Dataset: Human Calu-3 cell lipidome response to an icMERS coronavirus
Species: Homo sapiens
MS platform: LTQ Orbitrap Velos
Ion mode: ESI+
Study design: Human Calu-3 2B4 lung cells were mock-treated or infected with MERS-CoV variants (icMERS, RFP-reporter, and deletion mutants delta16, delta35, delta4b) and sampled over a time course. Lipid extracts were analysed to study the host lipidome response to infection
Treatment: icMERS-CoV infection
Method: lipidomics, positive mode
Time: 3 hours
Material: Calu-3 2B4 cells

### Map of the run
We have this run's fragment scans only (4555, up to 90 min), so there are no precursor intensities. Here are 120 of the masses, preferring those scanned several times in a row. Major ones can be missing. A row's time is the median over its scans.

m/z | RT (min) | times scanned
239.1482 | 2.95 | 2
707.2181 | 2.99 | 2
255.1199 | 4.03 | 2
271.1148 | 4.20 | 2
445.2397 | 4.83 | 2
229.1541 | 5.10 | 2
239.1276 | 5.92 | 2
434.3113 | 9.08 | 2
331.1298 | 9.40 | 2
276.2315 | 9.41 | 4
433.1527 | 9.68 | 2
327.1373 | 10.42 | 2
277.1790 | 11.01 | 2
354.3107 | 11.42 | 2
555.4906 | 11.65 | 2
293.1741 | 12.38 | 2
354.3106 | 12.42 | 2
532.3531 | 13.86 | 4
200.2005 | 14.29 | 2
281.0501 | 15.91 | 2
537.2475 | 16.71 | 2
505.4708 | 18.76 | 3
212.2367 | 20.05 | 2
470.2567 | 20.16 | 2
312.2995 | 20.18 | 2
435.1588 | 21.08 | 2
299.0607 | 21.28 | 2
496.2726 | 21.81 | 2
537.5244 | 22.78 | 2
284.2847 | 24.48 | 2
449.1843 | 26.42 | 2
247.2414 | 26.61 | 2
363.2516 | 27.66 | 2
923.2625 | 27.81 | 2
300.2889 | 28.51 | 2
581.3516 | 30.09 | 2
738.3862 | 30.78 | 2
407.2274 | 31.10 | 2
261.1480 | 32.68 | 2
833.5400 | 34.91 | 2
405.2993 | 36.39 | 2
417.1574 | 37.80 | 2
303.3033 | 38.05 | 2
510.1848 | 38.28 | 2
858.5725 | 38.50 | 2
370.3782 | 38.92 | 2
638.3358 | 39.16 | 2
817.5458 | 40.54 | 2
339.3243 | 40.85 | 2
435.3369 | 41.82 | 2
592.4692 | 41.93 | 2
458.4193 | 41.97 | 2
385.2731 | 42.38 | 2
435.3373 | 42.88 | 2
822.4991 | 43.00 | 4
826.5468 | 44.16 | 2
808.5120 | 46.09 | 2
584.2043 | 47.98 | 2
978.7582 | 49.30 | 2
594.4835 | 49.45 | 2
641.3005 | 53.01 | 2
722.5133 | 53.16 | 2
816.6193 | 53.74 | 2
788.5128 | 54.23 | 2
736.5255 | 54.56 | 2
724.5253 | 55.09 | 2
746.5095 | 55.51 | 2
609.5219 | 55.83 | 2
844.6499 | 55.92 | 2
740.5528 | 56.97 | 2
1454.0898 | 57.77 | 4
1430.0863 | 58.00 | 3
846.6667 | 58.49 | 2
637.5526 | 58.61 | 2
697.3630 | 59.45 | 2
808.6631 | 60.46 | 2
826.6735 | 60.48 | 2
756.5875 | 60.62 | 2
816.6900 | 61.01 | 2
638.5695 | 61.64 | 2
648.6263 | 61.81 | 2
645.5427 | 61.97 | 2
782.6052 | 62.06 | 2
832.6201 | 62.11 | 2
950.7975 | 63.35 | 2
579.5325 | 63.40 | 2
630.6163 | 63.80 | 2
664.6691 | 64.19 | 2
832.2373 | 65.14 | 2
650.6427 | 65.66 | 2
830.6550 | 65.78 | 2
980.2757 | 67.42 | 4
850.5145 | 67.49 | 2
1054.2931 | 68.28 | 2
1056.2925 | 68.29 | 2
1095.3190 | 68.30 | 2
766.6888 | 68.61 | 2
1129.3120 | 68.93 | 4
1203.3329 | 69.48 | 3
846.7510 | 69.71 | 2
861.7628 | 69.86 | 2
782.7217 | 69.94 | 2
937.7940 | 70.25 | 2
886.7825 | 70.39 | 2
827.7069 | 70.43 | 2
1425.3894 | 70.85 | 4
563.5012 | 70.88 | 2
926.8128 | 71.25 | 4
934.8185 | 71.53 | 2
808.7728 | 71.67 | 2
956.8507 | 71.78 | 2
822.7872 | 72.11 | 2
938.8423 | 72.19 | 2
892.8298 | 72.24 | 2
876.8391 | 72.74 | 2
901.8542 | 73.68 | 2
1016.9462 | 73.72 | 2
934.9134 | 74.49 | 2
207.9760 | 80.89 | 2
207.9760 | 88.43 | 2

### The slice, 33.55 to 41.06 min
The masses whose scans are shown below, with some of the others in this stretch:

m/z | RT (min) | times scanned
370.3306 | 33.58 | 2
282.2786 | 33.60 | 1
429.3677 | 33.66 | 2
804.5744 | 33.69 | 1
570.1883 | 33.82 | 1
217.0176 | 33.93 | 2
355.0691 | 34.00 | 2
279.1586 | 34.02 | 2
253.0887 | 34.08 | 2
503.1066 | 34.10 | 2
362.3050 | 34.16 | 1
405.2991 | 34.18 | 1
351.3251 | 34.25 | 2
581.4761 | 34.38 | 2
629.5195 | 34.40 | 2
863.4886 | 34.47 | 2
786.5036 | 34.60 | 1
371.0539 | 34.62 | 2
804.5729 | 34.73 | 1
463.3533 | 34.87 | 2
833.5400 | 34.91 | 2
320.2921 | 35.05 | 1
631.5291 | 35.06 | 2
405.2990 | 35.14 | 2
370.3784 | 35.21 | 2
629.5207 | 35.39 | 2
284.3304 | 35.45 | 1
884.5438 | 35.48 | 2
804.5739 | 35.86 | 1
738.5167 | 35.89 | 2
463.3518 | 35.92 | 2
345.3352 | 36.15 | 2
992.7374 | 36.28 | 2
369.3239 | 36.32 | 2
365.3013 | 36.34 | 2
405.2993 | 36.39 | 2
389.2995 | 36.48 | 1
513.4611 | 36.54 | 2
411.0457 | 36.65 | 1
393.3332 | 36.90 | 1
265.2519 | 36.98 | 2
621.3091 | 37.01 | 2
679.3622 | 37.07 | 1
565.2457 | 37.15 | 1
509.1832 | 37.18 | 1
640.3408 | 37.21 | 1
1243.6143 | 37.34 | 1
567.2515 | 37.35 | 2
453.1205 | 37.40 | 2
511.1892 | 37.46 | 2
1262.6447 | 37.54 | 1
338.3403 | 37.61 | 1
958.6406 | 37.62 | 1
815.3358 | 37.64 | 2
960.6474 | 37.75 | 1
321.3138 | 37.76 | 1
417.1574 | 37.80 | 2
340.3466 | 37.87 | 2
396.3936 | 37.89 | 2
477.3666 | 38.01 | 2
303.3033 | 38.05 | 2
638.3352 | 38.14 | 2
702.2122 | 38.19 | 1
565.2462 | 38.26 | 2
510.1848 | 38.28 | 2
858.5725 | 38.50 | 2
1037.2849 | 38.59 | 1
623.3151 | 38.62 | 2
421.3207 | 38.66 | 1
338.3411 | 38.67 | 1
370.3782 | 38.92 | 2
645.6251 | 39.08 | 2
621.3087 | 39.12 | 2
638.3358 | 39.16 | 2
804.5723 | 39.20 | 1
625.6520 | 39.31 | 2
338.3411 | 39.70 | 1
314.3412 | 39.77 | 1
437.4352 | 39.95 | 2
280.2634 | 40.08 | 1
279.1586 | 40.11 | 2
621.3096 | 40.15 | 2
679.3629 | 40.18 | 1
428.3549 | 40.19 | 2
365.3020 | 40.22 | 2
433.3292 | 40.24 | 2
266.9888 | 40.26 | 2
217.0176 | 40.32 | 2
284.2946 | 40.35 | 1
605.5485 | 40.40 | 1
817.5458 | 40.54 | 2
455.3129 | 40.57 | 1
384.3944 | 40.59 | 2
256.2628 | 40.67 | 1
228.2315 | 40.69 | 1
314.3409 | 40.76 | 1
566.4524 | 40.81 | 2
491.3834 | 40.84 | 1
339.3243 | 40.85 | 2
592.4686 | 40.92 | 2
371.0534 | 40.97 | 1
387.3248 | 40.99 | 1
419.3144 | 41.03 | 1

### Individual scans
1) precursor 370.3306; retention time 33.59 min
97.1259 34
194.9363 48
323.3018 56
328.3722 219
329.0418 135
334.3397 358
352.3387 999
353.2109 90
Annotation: Ion formula C22H44NO3+; adduct and structure open. This scan alone may not settle the call. Some main peaks are unassigned, so the spectrum may be mixed.

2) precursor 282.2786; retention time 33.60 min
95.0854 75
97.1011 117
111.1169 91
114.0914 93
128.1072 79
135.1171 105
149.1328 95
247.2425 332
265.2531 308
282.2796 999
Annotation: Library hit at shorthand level: FA 18:1 amide | C18H35NO | [M+H]+. Compound class: fatty acid amide.
Peaks: 95.0854 = C7H11+; 97.1011 = C7H13+; 111.1169 = C8H15+; 114.0914 = C6H12NO+; 128.1072 = C7H14NO+; 135.1171 = C10H15+; 149.1328 = C11H17+; 247.2425 = C18H31+; 265.2531 = C18H33O+; 282.2796 = precursor

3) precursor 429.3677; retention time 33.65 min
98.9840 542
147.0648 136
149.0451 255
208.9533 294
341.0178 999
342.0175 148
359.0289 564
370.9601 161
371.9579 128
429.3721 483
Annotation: Likely siloxane background ion. (p = 0.95)

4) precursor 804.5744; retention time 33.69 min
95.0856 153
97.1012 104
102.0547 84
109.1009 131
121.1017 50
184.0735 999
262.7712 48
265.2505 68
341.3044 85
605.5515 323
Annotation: Likely formula C43H82NO10P ([M+H]+, ion C43H83NO10P+). This scan alone may not settle the call. (p = 0.80).
Peaks: 95.0856 = C7H11+; 97.1012 = C7H13+; 102.0547 = C4H8NO2+; 109.1009 = C8H13+; 121.1017 = C9H13+; 184.0735 = C5H15NO4P+; 341.3044 = C21H41O3+; 605.5515 = C39H73O4+
Candidates for C43H82NO10P [M+H]+, with the chance of each: CCCCCCCCC=CCCCCCCCC(=O)OC(COC(=O)CCCCCCCCCCCCCCCCC)COP(=O)(O)OCCNCC(=O)O: 0.25; PT(18:0/18:1(9Z)), CCCCCCCCC=CCCCCCCCC(=O)OC(COC(=O)CCCCCCCCCCCCCCCCC)COP(=O)(O)OC(C)C(N)C(=O)O: 0.09; CCCCCCCCC=CCCCCCCCC(=O)OC(COC(=O)CCCCCCCCCCCCCCCCC)COP(=O)(O)OCC(NC)C(=O)O: 0.03; none of these: 0.63

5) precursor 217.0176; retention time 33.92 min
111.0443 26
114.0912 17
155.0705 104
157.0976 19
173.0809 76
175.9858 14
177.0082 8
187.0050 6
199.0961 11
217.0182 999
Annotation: Low-mass fragments fit 111.0443 C6H7O2+. No confident formula. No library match.

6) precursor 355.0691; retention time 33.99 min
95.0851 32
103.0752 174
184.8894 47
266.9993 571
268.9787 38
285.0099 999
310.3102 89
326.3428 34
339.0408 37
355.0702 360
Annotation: Likely siloxane background ion. (p = 0.95)

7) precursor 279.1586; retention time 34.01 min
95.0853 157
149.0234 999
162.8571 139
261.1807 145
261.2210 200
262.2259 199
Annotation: Likely formula C16H22O4 ([M+H]+, ion C16H23O4+). (p = 0.74). Likely class: Benzene and substituted derivatives. This scan alone may not settle the call.
Peaks: 95.0853 = C7H11+; 149.0234 = C8H5O3+

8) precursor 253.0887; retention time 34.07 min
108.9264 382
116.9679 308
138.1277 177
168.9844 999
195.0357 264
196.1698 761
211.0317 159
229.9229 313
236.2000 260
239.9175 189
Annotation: No confident formula. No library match.

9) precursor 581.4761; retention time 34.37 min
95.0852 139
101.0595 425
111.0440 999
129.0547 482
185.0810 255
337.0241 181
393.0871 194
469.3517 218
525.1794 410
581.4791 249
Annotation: Tentative formulas, best first: C35H65O6+, score 0.66. Top candidate: [M+H]+ of C35H64O6. If C35H65O6+: fragments: 469.3517 C27H49O6+, 185.0810 C9H13O4+, 129.0547 C6H9O3+, 111.0440 C6H7O2+, 101.0595 C5H9O2+, 95.0852 C7H11+. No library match.

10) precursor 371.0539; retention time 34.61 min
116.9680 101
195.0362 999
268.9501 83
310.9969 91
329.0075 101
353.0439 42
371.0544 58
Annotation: Likely metal adduct ion. This scan alone may not settle the call. (p = 0.75)

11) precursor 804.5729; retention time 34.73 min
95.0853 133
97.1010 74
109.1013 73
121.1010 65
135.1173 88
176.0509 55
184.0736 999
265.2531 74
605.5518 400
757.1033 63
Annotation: Low-mass fragments fit 135.1173 C10H15+, 121.1010 C9H13+, 109.1013 C8H13+, 97.1010 C7H13+, 95.0853 C7H11+. No confident formula. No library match.

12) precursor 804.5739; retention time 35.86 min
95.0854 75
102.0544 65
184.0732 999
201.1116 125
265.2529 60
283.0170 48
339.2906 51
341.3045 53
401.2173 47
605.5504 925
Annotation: Likely formula C43H82NO10P ([M+H]+, ion C43H83NO10P+). (p = 0.94). Likely class: Glycerophospholipids.
Peaks: 95.0854 = C7H11+; 102.0544 = C4H8NO2+; 184.0732 = C5H15NO4P+; 201.1116 = C10H17O4+; 265.2529 = C18H33O+; 339.2906 = C21H39O3+; 341.3045 = C21H41O3+; 605.5504 = C39H73O4+

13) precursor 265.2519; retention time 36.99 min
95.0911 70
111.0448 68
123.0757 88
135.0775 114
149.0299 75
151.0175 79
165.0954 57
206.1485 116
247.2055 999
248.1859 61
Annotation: Ion formula C18H33O+; adduct and structure open. This scan alone may not settle the call. Some main peaks are unassigned, so the spectrum may be mixed.

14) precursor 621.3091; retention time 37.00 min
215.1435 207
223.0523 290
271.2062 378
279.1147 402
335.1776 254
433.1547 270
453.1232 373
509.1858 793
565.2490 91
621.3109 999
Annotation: Likely formula C33H50O7P2 ([M+H]+, ion C33H51O7P2+). (p = 0.96). Likely class: Benzene and substituted derivatives.
Peaks: 215.1435 = C15H19O+; 223.0523 = C11H12O3P+; 271.2062 = C19H27O+; 279.1147 = C15H20O3P+; 335.1776 = C19H28O3P+; 433.1547 = C19H31O7P2+; 453.1232 = C21H27O7P2+; 509.1858 = C25H35O7P2+; 565.2490 = C29H43O7P2+; 621.3109 = precursor

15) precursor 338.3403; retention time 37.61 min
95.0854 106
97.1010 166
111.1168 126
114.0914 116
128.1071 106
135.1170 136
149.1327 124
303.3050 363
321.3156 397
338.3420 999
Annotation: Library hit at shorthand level: FA 22:1 amide | C22H43NO | [M+H]+. (fatty acid amide).
Peaks: 97.1010 = C7H13+; 111.1168 = C8H15+; 114.0914 = C6H12NO+; 128.1071 = C7H14NO+; 135.1170 = C10H15+; 149.1327 = C11H17+; 303.3050 = C22H39+; 321.3156 = C22H41O+; 338.3420 = precursor

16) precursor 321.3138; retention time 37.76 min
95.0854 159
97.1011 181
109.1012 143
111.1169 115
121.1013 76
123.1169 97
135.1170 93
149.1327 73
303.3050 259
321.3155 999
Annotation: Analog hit: Lactobacillic acid | CCCCCCC1CC1CCCCCCCCCC(=O)O | [M+H-H2O]+ | delta +42.0470 | +C3H6. (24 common, 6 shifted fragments) That gives C22H41O+.
Peaks: 95.0854 = C7H11+; 97.1011 = C7H13+; 109.1012 = C8H13+; 111.1169 = C8H15+; 121.1013 = C9H13+; 123.1169 = C9H15+; 135.1170 = C10H15+; 149.1327 = C11H17+; 303.3050 = C22H39+; 321.3155 = precursor

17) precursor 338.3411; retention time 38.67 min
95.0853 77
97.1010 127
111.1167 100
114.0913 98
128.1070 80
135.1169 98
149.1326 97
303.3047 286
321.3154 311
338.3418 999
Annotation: C22H43NO, seen as [M+H]+: FA 22:1 amide.
Peaks: 97.1010 = C7H13+; 111.1167 = C8H15+; 114.0913 = C6H12NO+; 128.1070 = C7H14NO+; 135.1169 = C10H15+; 149.1326 = C11H17+; 303.3047 = C22H39+; 321.3154 = C22H41O+; 338.3418 = precursor

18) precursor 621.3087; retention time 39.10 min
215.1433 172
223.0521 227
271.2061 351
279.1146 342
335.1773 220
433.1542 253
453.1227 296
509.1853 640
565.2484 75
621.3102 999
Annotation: Likely formula C33H50O7P2 ([M+H]+, ion C33H51O7P2+). (p = 0.96).
Peaks: 215.1433 = C15H19O+; 223.0521 = C11H12O3P+; 271.2061 = C19H27O+; 279.1146 = C15H20O3P+; 335.1773 = C19H28O3P+; 433.1542 = C19H31O7P2+; 453.1227 = C21H27O7P2+; 509.1853 = C25H35O7P2+; 565.2484 = C29H43O7P2+; 621.3102 = precursor

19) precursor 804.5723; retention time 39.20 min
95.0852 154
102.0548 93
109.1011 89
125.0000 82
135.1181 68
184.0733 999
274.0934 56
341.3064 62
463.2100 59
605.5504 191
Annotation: Tentative composition C43H83NO10P+. (p = 0.54).
Peaks: 95.0852 = C7H11+; 102.0548 = C4H8NO2+; 109.1011 = C8H13+; 125.0000 = C2H6O4P+; 184.0733 = C5H15NO4P+; 274.0934 = C11H16NO7+; 341.3064 = C21H41O3+; 463.2100 = C21H36O9P+; 605.5504 = C39H73O4+
Candidates for C43H82NO10P [M+H]+, with the chance of each: CCCCCCCCC=CCCCCCCCC(=O)OC(COC(=O)CCCCCCCCCCCCCCCCC)COP(=O)(O)OCCNCC(=O)O: 0.15; none of these: 0.85

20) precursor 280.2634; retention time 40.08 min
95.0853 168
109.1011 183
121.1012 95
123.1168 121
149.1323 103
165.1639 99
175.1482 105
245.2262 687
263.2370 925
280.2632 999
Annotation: Tentative composition C18H34NO+. (p = 0.84).
Peaks: 95.0853 = C7H11+; 109.1011 = C8H13+; 121.1012 = C9H13+; 123.1168 = C9H15+; 149.1323 = C11H17+; 165.1639 = C12H21+; 245.2262 = C18H29+; 263.2370 = C18H31O+; 280.2632 = precursor

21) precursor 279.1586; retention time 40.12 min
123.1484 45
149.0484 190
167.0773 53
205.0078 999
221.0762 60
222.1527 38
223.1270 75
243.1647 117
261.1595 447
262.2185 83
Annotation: Ion formula C16H23O4+; adduct and structure open. This scan alone may not settle the call. Some main peaks are unassigned, so the spectrum may be mixed.

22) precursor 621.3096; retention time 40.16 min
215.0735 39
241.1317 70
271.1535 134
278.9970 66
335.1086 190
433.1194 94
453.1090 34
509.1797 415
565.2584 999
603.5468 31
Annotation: Ion formula C33H51O7P2+; adduct and structure open. This scan alone may not settle the call.

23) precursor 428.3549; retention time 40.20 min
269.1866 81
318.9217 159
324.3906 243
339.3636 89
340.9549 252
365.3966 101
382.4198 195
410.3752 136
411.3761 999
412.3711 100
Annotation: Ion formula C25H50NO2S+; adduct and structure open. This scan alone may not settle the call. Some main peaks are unassigned, so the spectrum may be mixed.

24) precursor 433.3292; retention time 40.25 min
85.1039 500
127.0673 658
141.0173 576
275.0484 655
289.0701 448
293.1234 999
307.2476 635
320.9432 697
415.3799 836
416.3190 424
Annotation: Tentative composition C27H45O4+. This scan alone may not settle the call. Some main peaks are unassigned, so the spectrum may be mixed.

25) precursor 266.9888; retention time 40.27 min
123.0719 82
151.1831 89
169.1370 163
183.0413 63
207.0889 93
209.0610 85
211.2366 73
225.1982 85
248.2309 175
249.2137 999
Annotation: Likely inorganic or metal-containing ion. This scan alone may not settle the call. (p = 0.78)

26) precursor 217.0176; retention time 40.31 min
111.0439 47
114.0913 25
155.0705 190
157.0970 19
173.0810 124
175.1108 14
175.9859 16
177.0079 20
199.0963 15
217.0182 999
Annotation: Low-mass fragments fit 111.0439 C6H7O2+. No confident formula. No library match.

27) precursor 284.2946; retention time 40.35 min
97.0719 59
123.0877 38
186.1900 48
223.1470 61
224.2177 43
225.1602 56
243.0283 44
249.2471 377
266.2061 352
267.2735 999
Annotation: Tentative composition C18H38NO+. This scan alone may not settle the call. Some main peaks are unassigned, so the spectrum may be mixed.

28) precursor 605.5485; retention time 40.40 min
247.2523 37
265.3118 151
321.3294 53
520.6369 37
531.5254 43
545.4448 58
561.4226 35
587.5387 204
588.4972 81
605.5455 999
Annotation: Losses from the precursor: H2O to 587.5387. No confident formula. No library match.

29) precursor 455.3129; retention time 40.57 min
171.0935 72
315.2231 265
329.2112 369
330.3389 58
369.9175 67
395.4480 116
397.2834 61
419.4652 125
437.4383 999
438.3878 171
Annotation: Tentative composition C27H44NaO4+. This scan alone may not settle the call.

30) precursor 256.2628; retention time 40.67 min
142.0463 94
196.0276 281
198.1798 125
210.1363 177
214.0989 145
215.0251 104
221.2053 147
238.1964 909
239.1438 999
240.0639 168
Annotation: Tentative composition C16H34NO+. Some main peaks are unassigned, so the spectrum may be mixed.

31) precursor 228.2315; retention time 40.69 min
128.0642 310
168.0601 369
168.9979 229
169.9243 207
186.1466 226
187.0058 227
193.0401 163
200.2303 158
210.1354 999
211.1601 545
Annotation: Tentative composition C14H30NO+. Some main peaks are unassigned, so the spectrum may be mixed.

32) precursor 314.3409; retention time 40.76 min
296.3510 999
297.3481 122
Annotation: Tentative composition C20H44NO+. This scan alone may not settle the call.

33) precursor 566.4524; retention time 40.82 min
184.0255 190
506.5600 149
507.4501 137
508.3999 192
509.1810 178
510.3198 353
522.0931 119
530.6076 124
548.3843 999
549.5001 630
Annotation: Ion formula C30H65NO6P+; adduct and structure open. This scan alone may not settle the call.

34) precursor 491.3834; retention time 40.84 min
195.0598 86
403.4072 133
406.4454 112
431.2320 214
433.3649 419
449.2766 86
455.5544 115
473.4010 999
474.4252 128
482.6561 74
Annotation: Tentative composition C29H51N2O4+. This scan alone may not settle the call.

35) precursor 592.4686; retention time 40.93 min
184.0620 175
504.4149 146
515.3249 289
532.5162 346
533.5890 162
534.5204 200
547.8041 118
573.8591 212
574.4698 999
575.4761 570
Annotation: Ion formula C32H67NO6P+; adduct and structure open. This scan alone may not settle the call.

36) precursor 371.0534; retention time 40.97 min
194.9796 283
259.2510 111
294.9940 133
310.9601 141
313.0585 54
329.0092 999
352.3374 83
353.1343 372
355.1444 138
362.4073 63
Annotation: Likely metal adduct ion. This scan alone may not settle the call. (p = 0.76)

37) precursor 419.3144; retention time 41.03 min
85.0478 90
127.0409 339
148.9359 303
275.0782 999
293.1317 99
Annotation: Ion formula C26H43O4+; adduct and structure open. This scan alone may not settle the call. Some main peaks are unassigned, so the spectrum may be mixed.

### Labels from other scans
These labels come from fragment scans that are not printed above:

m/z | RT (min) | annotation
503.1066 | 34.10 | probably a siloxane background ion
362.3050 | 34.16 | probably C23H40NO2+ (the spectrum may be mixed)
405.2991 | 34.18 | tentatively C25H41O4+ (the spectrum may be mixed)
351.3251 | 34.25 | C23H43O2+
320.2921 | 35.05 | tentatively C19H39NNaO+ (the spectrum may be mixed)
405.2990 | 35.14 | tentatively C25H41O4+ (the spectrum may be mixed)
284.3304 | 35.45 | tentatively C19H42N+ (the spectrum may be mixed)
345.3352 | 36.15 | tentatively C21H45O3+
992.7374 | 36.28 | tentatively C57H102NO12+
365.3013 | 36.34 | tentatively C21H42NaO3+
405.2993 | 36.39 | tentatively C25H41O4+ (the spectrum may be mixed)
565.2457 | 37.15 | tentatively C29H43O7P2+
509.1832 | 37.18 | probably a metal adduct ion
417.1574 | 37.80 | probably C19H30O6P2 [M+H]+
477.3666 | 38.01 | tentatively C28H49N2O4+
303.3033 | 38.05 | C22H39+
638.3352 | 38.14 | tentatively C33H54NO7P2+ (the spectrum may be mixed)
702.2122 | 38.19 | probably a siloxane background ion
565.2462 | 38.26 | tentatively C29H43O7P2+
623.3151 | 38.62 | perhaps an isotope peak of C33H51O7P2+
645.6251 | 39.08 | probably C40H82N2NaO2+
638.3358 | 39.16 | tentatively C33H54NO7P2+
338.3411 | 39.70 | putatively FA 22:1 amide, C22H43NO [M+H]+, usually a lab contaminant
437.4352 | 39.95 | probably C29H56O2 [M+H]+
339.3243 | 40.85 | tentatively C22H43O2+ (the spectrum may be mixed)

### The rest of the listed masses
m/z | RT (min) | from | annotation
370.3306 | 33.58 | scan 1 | probably C22H44NO3+ (the spectrum may be mixed)
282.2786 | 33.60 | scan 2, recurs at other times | putatively FA 18:1 amide, C18H35NO [M+H]+, usually a lab contaminant (perhaps background, or a peak's tail)
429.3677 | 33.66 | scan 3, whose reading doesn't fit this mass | unassigned
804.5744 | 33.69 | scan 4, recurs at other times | probably C43H82NO10P [M+H]+ (perhaps background, or a peak's tail)
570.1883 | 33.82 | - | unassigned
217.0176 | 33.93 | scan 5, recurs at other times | unassigned (perhaps background, or a peak's tail)
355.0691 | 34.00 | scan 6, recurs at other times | probably a siloxane background ion (perhaps background, or a peak's tail)
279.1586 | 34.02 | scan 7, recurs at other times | probably C16H22O4 [M+H]+ (perhaps background, or a peak's tail)
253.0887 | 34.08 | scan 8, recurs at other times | unassigned (perhaps background, or a peak's tail)
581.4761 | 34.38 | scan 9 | unassigned
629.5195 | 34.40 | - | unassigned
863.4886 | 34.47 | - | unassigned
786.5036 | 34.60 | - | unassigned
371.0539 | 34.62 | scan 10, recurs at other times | probably a metal adduct ion (perhaps background, or a peak's tail)
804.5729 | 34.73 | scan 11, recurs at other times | unassigned (perhaps background, or a peak's tail)
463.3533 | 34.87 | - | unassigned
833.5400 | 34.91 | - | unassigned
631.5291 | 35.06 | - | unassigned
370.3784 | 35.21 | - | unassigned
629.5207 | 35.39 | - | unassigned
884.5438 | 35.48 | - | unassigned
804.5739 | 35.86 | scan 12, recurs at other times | probably C43H82NO10P [M+H]+ (perhaps background, or a peak's tail)
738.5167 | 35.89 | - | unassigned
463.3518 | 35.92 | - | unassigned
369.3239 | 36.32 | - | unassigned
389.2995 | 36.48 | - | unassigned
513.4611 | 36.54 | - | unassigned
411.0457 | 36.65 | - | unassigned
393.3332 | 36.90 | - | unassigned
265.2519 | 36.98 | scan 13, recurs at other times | probably C18H33O+ (the spectrum may be mixed) (perhaps background, or a peak's tail)
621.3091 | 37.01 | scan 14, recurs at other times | probably C33H50O7P2 [M+H]+ (perhaps background, or a peak's tail)
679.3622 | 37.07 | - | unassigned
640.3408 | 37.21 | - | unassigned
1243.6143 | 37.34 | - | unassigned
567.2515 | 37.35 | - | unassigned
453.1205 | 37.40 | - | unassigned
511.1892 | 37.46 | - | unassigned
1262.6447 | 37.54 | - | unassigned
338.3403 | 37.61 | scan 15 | putatively FA 22:1 amide, C22H43NO [M+H]+, usually a lab contaminant
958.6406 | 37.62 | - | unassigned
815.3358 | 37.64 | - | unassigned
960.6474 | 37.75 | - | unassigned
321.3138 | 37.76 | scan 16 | C22H41O+
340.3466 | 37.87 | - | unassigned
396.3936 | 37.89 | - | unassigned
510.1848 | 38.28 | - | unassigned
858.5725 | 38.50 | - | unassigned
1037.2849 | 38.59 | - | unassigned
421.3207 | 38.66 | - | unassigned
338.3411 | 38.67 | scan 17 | putatively FA 22:1 amide, C22H43NO [M+H]+, usually a lab contaminant
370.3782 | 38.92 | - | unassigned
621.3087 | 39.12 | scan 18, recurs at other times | probably C33H50O7P2 [M+H]+ (perhaps background, or a peak's tail)
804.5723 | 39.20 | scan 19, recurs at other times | tentatively C43H83NO10P+ (perhaps background, or a peak's tail)
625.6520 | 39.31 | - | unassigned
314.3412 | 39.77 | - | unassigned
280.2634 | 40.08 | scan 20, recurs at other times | tentatively C18H34NO+ (perhaps background, or a peak's tail)
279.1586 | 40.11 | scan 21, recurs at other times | probably C16H23O4+ (the spectrum may be mixed) (perhaps background, or a peak's tail)
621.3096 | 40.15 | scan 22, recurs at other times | probably C33H51O7P2+ (perhaps background, or a peak's tail)
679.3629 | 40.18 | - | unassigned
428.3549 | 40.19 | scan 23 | probably C25H50NO2S+ (the spectrum may be mixed)
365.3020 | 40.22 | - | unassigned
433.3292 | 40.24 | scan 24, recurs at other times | tentatively C27H45O4+ (the spectrum may be mixed) (perhaps background, or a peak's tail)
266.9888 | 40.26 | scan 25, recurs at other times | probably an inorganic or metal-containing ion (perhaps background, or a peak's tail)
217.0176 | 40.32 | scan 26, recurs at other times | unassigned (perhaps background, or a peak's tail)
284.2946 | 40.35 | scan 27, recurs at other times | tentatively C18H38NO+ (the spectrum may be mixed) (perhaps background, or a peak's tail)
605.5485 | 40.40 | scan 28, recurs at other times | unassigned (perhaps background, or a peak's tail)
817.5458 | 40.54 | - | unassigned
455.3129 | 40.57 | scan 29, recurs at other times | tentatively C27H44NaO4+ (perhaps background, or a peak's tail)
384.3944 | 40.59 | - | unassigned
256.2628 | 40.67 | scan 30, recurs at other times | tentatively C16H34NO+ (the spectrum may be mixed) (perhaps background, or a peak's tail)
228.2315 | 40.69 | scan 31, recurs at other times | tentatively C14H30NO+ (the spectrum may be mixed) (perhaps background, or a peak's tail)
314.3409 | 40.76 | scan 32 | tentatively C20H44NO+
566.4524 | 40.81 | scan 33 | probably C30H65NO6P+
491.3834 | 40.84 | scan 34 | tentatively C29H51N2O4+
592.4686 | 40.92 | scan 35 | probably C32H67NO6P+
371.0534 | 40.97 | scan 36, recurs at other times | probably a metal adduct ion (perhaps background, or a peak's tail)
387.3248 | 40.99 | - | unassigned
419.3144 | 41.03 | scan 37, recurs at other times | probably C26H43O4+ (the spectrum may be mixed) (perhaps background, or a peak's tail)